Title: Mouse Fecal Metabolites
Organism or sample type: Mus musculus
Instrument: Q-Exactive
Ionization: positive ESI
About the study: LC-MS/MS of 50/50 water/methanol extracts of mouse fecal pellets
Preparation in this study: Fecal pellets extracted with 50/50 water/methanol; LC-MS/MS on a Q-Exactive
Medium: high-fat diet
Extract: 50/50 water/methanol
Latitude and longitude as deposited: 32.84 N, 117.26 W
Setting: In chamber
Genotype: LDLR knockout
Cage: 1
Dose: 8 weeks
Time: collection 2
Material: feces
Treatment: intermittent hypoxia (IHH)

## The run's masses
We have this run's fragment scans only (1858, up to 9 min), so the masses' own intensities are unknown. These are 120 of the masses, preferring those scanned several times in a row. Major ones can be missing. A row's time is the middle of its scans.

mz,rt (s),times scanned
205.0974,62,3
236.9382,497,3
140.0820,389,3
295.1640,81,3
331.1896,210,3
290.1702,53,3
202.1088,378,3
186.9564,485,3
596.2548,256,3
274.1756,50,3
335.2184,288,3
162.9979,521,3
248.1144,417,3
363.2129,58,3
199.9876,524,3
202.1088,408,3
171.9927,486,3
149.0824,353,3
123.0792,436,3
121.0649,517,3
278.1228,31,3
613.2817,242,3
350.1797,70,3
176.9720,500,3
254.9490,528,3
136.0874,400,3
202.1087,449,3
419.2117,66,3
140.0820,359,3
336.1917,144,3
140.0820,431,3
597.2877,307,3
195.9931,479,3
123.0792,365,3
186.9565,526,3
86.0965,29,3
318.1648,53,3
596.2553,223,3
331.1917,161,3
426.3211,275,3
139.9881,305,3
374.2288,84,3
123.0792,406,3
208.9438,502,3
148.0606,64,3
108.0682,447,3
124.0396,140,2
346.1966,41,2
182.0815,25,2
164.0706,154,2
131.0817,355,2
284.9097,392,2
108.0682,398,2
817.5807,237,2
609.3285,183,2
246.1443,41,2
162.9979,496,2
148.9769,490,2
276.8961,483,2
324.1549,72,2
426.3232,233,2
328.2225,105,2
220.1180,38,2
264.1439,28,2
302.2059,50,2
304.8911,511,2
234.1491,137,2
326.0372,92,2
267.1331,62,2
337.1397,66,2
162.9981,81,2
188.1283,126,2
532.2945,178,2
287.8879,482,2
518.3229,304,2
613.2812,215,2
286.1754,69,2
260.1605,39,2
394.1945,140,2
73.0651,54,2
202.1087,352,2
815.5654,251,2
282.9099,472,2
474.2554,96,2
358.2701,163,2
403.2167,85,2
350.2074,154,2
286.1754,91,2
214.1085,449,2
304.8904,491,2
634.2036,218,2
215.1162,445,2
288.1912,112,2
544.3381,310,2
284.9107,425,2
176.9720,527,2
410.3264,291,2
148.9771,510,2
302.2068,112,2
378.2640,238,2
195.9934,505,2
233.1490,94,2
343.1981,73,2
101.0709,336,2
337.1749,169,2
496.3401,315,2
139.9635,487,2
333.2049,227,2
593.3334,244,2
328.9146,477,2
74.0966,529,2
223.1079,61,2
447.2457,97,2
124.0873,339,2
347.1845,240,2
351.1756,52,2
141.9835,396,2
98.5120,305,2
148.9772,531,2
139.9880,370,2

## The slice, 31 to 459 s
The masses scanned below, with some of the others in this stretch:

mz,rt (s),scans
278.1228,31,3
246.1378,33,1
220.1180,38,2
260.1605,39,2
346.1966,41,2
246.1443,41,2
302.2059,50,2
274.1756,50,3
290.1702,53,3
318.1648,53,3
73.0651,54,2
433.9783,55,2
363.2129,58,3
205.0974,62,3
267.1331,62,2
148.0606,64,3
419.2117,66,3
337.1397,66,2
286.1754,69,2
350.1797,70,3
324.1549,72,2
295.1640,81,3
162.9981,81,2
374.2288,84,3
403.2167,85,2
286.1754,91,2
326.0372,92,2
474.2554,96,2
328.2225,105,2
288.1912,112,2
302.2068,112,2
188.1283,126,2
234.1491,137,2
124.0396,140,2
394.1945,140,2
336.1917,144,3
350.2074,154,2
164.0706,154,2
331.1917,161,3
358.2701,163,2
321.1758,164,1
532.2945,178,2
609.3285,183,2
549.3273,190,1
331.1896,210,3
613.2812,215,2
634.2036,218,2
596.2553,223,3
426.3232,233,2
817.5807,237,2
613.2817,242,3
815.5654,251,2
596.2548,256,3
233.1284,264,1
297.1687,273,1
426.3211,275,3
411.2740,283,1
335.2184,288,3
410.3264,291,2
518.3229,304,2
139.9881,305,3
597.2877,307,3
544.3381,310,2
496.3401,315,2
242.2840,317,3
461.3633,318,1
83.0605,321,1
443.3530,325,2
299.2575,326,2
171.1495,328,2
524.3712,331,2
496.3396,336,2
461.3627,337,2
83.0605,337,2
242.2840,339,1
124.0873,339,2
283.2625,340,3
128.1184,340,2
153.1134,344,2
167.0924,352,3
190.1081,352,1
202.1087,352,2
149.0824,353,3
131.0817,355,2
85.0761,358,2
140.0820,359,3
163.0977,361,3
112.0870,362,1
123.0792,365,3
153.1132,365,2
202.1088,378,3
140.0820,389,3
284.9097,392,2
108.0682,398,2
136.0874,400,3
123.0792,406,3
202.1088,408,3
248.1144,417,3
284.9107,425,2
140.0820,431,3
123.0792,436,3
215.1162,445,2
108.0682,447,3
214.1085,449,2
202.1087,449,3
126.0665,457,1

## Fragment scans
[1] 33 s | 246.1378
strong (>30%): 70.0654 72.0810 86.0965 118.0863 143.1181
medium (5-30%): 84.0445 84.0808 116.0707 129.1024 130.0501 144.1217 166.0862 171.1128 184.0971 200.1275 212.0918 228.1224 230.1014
By mass alone: 86.0965 C5H12N+, 84.0808 C5H10N+, 84.0445 C4H6NO+, 72.0810 C4H10N+, 70.0654 C4H8N+. Commonly read as 86.0965 (leucine or isoleucine immonium), 84.0445 (glutamate or glutamine fragment), 70.0654 (proline immonium), though other structures fit. No formula scored well. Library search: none.

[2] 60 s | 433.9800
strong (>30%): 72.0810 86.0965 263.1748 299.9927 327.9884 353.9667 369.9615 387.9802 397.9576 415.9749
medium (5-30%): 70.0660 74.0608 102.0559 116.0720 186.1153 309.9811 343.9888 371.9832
Mass differences fit 2 H2O to 397.9576. By mass alone: 102.0559 C4H8NO2+, 86.0965 C5H12N+, 74.0608 C3H8NO+, 72.0810 C4H10N+, 70.0660 C4H8N+. Commonly read as 86.0965 (leucine or isoleucine immonium), 70.0660 (proline immonium), though other structures fit. No formula scored well. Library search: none.

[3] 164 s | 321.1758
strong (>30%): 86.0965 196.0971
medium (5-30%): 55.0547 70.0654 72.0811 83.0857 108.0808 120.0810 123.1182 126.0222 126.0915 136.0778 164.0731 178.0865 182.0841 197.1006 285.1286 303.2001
By mass alone: 120.0810 C8H10N+, 86.0965 C5H12N+, 83.0857 C6H11+, 72.0811 C4H10N+, 70.0654 C4H8N+. Commonly read as 86.0965 (leucine or isoleucine immonium), 70.0654 (proline immonium), though other structures fit. No formula scored well. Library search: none.

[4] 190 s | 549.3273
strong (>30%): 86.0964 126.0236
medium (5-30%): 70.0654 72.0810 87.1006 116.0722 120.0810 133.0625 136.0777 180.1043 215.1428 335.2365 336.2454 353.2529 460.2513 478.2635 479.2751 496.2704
By mass alone: 120.0810 C8H10N+, 86.0964 C5H12N+, 72.0810 C4H10N+, 70.0654 C4H8N+. Commonly read as 120.0810 (phenylalanine immonium), 86.0964 (leucine or isoleucine immonium), 70.0654 (proline immonium), though other structures fit. No formula scored well. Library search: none.

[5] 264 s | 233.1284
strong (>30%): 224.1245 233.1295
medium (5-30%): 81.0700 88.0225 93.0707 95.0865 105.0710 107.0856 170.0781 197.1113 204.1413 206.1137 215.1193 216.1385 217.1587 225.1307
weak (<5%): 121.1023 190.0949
Mass differences fit H2O to 215.1193. The ion is C13H17N2O2+. This scan alone may not settle the call.

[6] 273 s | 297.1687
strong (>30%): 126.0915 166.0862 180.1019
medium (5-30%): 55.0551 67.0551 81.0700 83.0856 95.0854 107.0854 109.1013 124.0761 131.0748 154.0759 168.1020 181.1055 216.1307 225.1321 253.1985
Best ion formula, uncertain: C14H26NaO5+. The call may need more than this one scan. Much of the strong signal is not assigned to this ion.

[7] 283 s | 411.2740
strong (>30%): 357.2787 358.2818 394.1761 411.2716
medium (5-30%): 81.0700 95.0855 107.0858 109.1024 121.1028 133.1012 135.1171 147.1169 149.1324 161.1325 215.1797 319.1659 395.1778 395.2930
By mass alone: 161.1325 C12H17+, 147.1169 C11H15+, 135.1171 C10H15+, 95.0855 C7H11+, 81.0700 C6H9+. No formula scored well. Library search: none.

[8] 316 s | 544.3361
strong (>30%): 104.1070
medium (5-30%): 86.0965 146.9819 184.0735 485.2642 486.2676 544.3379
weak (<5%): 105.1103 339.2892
C26H52NO7P, seen as [M+Na]+: LPC 18:1. The chain is known only by its carbons and double bonds.

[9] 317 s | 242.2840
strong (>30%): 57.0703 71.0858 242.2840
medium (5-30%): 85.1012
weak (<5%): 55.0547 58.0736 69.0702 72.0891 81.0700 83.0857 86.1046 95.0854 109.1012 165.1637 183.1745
The ion is C16H36N+.

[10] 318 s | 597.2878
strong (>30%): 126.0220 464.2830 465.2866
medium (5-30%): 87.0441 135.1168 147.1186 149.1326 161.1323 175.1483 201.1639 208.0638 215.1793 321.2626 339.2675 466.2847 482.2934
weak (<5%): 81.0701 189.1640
Taurochenodeoxycholic acid 3-sulfate, CC(CCC(=O)NCCS(=O)(=O)O)C1CCC2C3C(O)CC4CC(OS(=O)(=O)O)CCC4(C)C3CCC12C or a close isomer (C26H45NO9S2, [M+NH4]+). Class: Steroids and steroid derivatives.
Possible structures for C26H45NO9S2 [M+NH4]+ (probability):
- Taurochenodeoxycholic acid 3-sulfate, CC(CCC(=O)NCCS(=O)(=O)O)C1CCC2C3C(O)CC4CC(OS(=O)(=O)O)CCC4(C)C3CCC12C 38%
- Taurochenodeoxycholic acid 7-sulfate, CC(CCC(=O)NCCS(=O)(=O)O)C1CCC2C3C(OS(=O)(=O)O)CC4CC(O)CCC4(C)C3CCC12C 12%
- taurodeoxycholic acid 3-sulfate, CC(CCC(=O)NCCS(=O)(=O)O)C1CCC2C3CCC4CC(OS(=O)(=O)O)CCC4(C)C3CC(O)C12C 9%
- not listed 41%

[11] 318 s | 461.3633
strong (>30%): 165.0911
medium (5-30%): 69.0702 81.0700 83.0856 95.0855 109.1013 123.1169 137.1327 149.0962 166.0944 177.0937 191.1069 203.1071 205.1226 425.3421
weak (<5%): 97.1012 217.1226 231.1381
The ion is C29H49O4+.

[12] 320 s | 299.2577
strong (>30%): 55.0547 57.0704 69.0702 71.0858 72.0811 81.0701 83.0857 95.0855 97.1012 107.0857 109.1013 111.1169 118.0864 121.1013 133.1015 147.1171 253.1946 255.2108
Assigned product ions: 97.1012 C7H13+, 95.0855 C7H11+, 83.0857 C6H11+, 69.0702 C5H9+. The ion is C18H35O3+.

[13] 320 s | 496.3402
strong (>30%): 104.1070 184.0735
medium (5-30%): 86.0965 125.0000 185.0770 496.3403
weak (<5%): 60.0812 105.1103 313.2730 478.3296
Fragment formulas: 184.0735 C5H15NO4P+, 125.0000 C2H6O4P+, 104.1070 C5H14NO+, 86.0965 C5H12N+. Level 3: LPC 16:0 | C24H50NO7P | [M+H]+.

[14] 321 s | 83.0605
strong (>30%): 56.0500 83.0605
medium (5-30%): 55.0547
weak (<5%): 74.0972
C4H7N2+; most likely C4H6N2 as [M+H]+. No structure assigned.
Possible structures for C4H6N2 [M+H]+ (probability):
- Fomepizole, Cc1cn[nH]c1 48%
- 4-methylimidazole, Cc1cnc[nH]1 6%
- not listed 46%

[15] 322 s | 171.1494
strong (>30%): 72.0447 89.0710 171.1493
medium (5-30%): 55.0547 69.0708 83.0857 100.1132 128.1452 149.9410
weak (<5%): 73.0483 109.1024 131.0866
Fragments: 89.0710 C3H9N2O+, 72.0447 C3H6NO+. C9H19N2O+; most likely C9H18N2O as [M+H]+. No structure assigned.
Possible structures for C9H18N2O [M+H]+ (probability):
- 3-Cyclohexyl-1,1-dimethylurea, CN(C)C(=O)NC1CCCCC1 41%
- not listed 59%

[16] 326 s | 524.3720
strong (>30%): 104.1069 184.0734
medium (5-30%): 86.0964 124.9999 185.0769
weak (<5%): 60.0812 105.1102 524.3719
Assigned product ions: 184.0734 C5H15NO4P+, 104.1069 C5H14NO+. Level 3: LPC 18:0 | C26H54NO7P | [M+H]+.

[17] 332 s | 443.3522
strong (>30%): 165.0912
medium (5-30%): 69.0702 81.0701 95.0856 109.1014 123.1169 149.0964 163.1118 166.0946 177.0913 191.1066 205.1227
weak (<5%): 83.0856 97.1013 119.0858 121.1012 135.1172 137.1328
Fragment formulas: 205.1227 C13H17O2+, 165.0912 C10H13O2+, 149.0964 C10H13O+, 81.0701 C6H9+. The ion is C29H47O3+.
Possible structures (probability):
- 13'-carboxy-alpha-tocopherol, Cc1c(C)c2c(c(C)c1O)CCC(C)(CCCC(C)CCCC(C)CCCC(C)C(=O)O)O2 as [M+H-H2O]+ 14%
- CC(C)=CCCC(C)=CCCC(C)=CCCC(C)(O)CCc1c(C)c(O)c(C)c(C)c1O as [M+H]+ 13%
- not listed 73%

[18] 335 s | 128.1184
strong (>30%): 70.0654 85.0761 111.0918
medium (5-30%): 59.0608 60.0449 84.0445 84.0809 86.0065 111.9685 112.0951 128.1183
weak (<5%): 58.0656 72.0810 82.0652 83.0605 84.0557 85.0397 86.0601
Fragment formulas: 111.0918 C6H11N2+, 85.0761 C4H9N2+, 84.0809 C5H10N+, 82.0652 C5H8N+, 70.0654 C4H8N+, 59.0608 C2H7N2+. C6H14N3+; most likely C6H13N3 as [M+H]+. No structure assigned.

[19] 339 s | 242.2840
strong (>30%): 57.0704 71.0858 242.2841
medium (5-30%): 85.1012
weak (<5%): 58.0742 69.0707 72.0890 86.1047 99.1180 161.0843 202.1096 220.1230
Assigned ions: 71.0858 C5H11+, 57.0704 C4H9+. The ion is C16H36N+.

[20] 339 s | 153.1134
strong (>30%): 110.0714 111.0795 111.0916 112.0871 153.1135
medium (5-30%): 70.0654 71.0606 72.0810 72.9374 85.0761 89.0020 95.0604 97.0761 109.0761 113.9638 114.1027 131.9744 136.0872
The ion is C7H13N4+.

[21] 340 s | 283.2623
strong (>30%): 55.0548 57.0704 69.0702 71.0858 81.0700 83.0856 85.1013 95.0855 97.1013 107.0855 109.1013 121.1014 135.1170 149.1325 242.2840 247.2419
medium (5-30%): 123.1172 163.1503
Assigned product ions: 97.1013 C7H13+, 95.0855 C7H11+, 83.0856 C6H11+, 71.0858 C5H11+, 69.0702 C5H9+, 57.0704 C4H9+. Level 3: C18H34O2 | [M+H]+ | FA 18:1 or isomer. The chain is known only by its carbons and double bonds.

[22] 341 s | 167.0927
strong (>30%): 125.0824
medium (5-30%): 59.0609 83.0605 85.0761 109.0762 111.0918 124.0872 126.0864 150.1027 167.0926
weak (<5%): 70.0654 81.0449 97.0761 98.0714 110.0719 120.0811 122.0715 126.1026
C7H11N4O+; most likely C7H10N4O as [M+H]+. No structure assigned. Class: Organonitrogen compounds.
Possible structures for C7H10N4O [M+H]+ (probability):
- CC(=O)Nc1nc(C)nc(C)n1 (in silico) 6%
- CC(=O)Nc1nnc(C)c(C)n1 (in silico) 5%
- N-[6-(methylamino)pyrimidin-4-yl]acetamide, CNc1cc(NC(C)=O)ncn1 4%
- not listed 85%

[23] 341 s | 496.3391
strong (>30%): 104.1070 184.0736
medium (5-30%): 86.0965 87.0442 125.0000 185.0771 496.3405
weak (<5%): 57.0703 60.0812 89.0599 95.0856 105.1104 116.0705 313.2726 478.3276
Lipid: LPC 16:0 (C24H50NO7P, [M+H]+).

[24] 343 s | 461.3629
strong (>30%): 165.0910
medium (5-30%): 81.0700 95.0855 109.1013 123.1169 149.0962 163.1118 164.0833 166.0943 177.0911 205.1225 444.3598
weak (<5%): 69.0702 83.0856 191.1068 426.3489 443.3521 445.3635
The ion is C29H49O4+.

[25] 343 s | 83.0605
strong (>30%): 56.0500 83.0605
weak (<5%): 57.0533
C4H7N2+; most likely C4H6N2 as [M+H]+. No structure assigned.
Possible structures for C4H6N2 [M+H]+ (probability):
- Fomepizole, Cc1cn[nH]c1 39%
- 4-methylimidazole, Cc1cnc[nH]1 9%
- not listed 52%

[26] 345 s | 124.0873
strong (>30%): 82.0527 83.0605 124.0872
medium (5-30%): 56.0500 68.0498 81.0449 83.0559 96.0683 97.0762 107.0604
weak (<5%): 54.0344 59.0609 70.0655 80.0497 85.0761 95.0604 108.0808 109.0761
Assigned product ions: 107.0604 C6H7N2+, 83.0605 C4H7N2+, 81.0449 C4H5N2+, 56.0500 C3H6N+. The ion is C6H10N3+.

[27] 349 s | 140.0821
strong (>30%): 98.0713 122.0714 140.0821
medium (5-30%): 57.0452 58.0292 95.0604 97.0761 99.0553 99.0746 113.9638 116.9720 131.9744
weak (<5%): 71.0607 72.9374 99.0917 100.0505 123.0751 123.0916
Fragments: 122.0714 C6H8N3+, 99.0553 C4H7N2O+, 98.0713 C4H8N3+, 97.0761 C5H9N2+, 95.0604 C5H7N2+, 58.0292 C2H4NO+. The ion is C6H10N3O+.

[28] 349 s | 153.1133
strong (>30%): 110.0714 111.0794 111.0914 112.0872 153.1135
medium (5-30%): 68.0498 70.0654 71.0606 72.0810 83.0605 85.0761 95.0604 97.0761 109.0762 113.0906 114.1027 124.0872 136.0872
The ion is C7H13N4+.

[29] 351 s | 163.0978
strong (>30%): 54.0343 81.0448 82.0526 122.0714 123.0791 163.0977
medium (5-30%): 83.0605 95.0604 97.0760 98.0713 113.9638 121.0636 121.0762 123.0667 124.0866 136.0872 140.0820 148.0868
The ion is C8H11N4+.

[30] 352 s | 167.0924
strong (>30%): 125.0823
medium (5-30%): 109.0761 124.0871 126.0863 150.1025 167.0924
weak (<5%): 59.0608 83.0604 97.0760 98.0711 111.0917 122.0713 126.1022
C7H11N4O+; most likely C7H10N4O as [M+H]+. No structure assigned.
Possible structures for C7H10N4O [M+H]+ (probability):
- CC(=O)Nc1nc(C)nc(C)n1 (in silico) 6%
- CC(=O)Nc1nnc(C)c(C)n1 (in silico) 5%
- N-[6-(methylamino)pyrimidin-4-yl]acetamide, CNc1cc(NC(C)=O)ncn1 4%
- not listed 85%

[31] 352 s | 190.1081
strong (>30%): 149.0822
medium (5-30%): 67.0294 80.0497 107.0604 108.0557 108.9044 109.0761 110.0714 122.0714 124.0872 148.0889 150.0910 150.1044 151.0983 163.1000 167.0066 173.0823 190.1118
The ion is C9H12N5+.

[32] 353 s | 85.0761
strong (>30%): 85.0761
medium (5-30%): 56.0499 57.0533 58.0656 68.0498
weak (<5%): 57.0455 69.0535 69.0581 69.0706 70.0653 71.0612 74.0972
The ion is C4H9N2+.

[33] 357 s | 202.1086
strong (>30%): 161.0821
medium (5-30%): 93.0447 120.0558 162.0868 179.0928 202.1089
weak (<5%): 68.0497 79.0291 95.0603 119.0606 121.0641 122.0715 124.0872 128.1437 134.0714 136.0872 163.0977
Fragment formulas: 161.0821 C8H9N4+, 120.0558 C6H6N3+. The ion is C10H12N5+.

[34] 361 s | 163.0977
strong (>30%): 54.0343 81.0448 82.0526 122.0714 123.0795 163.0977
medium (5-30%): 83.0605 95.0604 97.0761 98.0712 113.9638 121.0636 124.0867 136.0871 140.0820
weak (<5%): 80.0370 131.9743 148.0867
Assigned product ions: 122.0714 C6H8N3+, 81.0448 C4H5N2+, 54.0343 C3H4N+. The ion is C8H11N4+.

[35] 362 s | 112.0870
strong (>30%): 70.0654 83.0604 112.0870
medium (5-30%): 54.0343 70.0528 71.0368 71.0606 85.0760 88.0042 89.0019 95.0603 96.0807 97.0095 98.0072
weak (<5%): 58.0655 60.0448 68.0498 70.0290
Assigned ions: 95.0603 C5H7N2+, 85.0760 C4H9N2+, 83.0604 C4H7N2+, 71.0606 C3H7N2+, 70.0654 C4H8N+, 54.0343 C3H4N+. C5H10N3+; most likely C5H9N3 as [M+H]+. No structure assigned.

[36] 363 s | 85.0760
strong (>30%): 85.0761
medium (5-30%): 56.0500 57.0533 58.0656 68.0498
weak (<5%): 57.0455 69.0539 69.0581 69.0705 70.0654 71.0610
Assigned ions: 68.0498 C4H6N+, 58.0656 C3H8N+, 56.0500 C3H6N+. The ion is C4H9N2+.

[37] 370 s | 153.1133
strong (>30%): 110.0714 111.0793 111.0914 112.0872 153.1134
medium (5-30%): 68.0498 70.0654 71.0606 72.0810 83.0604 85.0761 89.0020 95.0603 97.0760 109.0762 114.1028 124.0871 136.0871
Fragment formulas: 136.0871 C7H10N3+, 112.0872 C5H10N3+, 111.0914 C6H11N2+, 110.0714 C5H8N3+, 95.0603 C5H7N2+, 70.0654 C4H8N+. The ion is C7H13N4+.

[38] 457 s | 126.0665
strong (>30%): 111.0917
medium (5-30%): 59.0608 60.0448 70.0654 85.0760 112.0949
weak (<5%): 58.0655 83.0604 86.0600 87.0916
Best ion formula, uncertain: C5H8N3O+. This scan alone may not settle the call. Much of the strong signal is not assigned to this ion.

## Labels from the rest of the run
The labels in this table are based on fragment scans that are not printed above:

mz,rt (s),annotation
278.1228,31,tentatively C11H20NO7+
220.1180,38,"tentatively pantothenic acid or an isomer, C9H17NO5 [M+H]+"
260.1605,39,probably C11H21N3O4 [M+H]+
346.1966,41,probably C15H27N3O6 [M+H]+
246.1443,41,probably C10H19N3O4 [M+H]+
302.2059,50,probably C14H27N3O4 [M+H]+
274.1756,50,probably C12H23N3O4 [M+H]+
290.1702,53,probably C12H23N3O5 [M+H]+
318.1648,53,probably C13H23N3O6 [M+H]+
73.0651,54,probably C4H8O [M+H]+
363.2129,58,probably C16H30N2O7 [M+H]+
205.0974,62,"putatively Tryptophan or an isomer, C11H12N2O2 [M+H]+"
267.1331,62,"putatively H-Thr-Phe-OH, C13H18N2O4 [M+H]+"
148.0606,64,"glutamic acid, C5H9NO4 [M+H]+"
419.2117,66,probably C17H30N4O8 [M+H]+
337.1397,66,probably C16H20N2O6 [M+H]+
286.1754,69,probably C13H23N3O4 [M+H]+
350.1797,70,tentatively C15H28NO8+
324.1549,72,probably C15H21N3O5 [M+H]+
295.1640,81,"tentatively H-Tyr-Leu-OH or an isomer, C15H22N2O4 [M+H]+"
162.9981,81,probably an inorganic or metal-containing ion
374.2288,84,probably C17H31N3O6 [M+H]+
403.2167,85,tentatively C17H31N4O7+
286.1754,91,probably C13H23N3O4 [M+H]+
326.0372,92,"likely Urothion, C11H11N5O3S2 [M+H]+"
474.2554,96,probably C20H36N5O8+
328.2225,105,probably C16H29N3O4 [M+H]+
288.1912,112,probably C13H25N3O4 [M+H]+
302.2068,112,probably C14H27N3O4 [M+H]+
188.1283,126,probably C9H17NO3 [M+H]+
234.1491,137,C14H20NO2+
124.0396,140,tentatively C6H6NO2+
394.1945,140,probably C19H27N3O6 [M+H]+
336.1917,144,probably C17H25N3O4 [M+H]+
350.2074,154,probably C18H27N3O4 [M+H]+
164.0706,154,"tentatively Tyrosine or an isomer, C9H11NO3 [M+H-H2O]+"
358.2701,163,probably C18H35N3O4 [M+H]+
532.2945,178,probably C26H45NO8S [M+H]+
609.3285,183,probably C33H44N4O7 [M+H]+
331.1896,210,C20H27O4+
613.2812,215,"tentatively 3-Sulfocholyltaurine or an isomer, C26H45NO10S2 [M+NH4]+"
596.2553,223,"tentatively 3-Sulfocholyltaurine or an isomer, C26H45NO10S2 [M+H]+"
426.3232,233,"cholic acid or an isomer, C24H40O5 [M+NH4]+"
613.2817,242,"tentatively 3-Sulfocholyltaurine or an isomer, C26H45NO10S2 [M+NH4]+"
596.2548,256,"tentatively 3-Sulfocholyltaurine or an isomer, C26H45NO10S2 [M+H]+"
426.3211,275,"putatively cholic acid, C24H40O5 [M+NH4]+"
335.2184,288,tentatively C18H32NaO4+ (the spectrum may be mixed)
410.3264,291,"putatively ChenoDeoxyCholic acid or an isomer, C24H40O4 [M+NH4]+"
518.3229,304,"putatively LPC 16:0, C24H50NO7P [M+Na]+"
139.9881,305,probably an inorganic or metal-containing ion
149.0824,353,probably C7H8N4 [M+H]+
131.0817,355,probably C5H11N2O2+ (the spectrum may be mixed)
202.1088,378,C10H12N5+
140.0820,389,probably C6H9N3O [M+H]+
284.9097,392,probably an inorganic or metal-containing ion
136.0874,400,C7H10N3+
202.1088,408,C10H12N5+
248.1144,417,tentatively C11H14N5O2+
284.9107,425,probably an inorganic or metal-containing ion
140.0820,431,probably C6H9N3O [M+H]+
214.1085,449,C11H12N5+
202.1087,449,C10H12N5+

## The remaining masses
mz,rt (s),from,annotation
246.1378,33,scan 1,unknown
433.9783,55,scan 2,unknown
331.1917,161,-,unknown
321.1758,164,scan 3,unknown
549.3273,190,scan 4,unknown
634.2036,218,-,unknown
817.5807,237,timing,probably [2M+H]+ of the molecule that gives 426.3232 (cholic acid or an isomer)
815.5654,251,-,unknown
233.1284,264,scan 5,probably C13H17N2O2+
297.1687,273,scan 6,tentatively C14H26NaO5+ (the spectrum may be mixed)
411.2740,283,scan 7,unknown
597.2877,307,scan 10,"Taurochenodeoxycholic acid 3-sulfate or an isomer, C26H45NO9S2 [M+NH4]+"
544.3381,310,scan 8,"putatively LPC 18:1, C26H52NO7P [M+Na]+"
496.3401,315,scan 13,"LPC 16:0, C24H50NO7P [M+H]+"
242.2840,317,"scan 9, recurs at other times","C16H36N+ (perhaps background, or a peak's tail)"
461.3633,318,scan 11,C29H49O4+
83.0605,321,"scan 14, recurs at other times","probably C4H6N2 [M+H]+ (perhaps background, or a peak's tail)"
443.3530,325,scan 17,C29H47O3+
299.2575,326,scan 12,C18H35O3+
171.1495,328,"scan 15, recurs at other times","probably C9H18N2O [M+H]+ (perhaps background, or a peak's tail)"
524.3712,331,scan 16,"LPC 18:0, C26H54NO7P [M+H]+"
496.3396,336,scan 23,"LPC 16:0, C24H50NO7P [M+H]+"
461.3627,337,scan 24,C29H49O4+
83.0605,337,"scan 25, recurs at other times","probably C4H6N2 [M+H]+ (perhaps background, or a peak's tail)"
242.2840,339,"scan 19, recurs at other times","C16H36N+ (perhaps background, or a peak's tail)"
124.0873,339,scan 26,C6H10N3+
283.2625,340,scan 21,"tentatively FA 18:1 or an isomer, C18H34O2 [M+H]+"
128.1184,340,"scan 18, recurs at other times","probably C6H13N3 [M+H]+ (perhaps background, or a peak's tail)"
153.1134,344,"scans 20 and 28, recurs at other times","C7H13N4+ (perhaps background, or a peak's tail)"
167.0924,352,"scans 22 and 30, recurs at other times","probably C7H10N4O [M+H]+ (perhaps background, or a peak's tail)"
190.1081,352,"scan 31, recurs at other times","C9H12N5+ (perhaps background, or a peak's tail)"
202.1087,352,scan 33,C10H12N5+
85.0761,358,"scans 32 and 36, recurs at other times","C4H9N2+ (perhaps background, or a peak's tail)"
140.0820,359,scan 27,C6H10N3O+
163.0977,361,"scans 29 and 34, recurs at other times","C8H11N4+ (perhaps background, or a peak's tail)"
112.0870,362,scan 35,probably C5H9N3 [M+H]+
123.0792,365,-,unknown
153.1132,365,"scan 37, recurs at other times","C7H13N4+ (perhaps background, or a peak's tail)"
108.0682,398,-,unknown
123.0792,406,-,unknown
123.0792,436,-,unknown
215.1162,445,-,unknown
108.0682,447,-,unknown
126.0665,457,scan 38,tentatively C5H8N3O+ (the spectrum may be mixed)

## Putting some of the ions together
- At 233 s, 2 masses probably come from one molecule, cholic acid or an isomer (C24H40O5): 426.3232 [M+NH4]+ and 817.5807 [2M+H]+.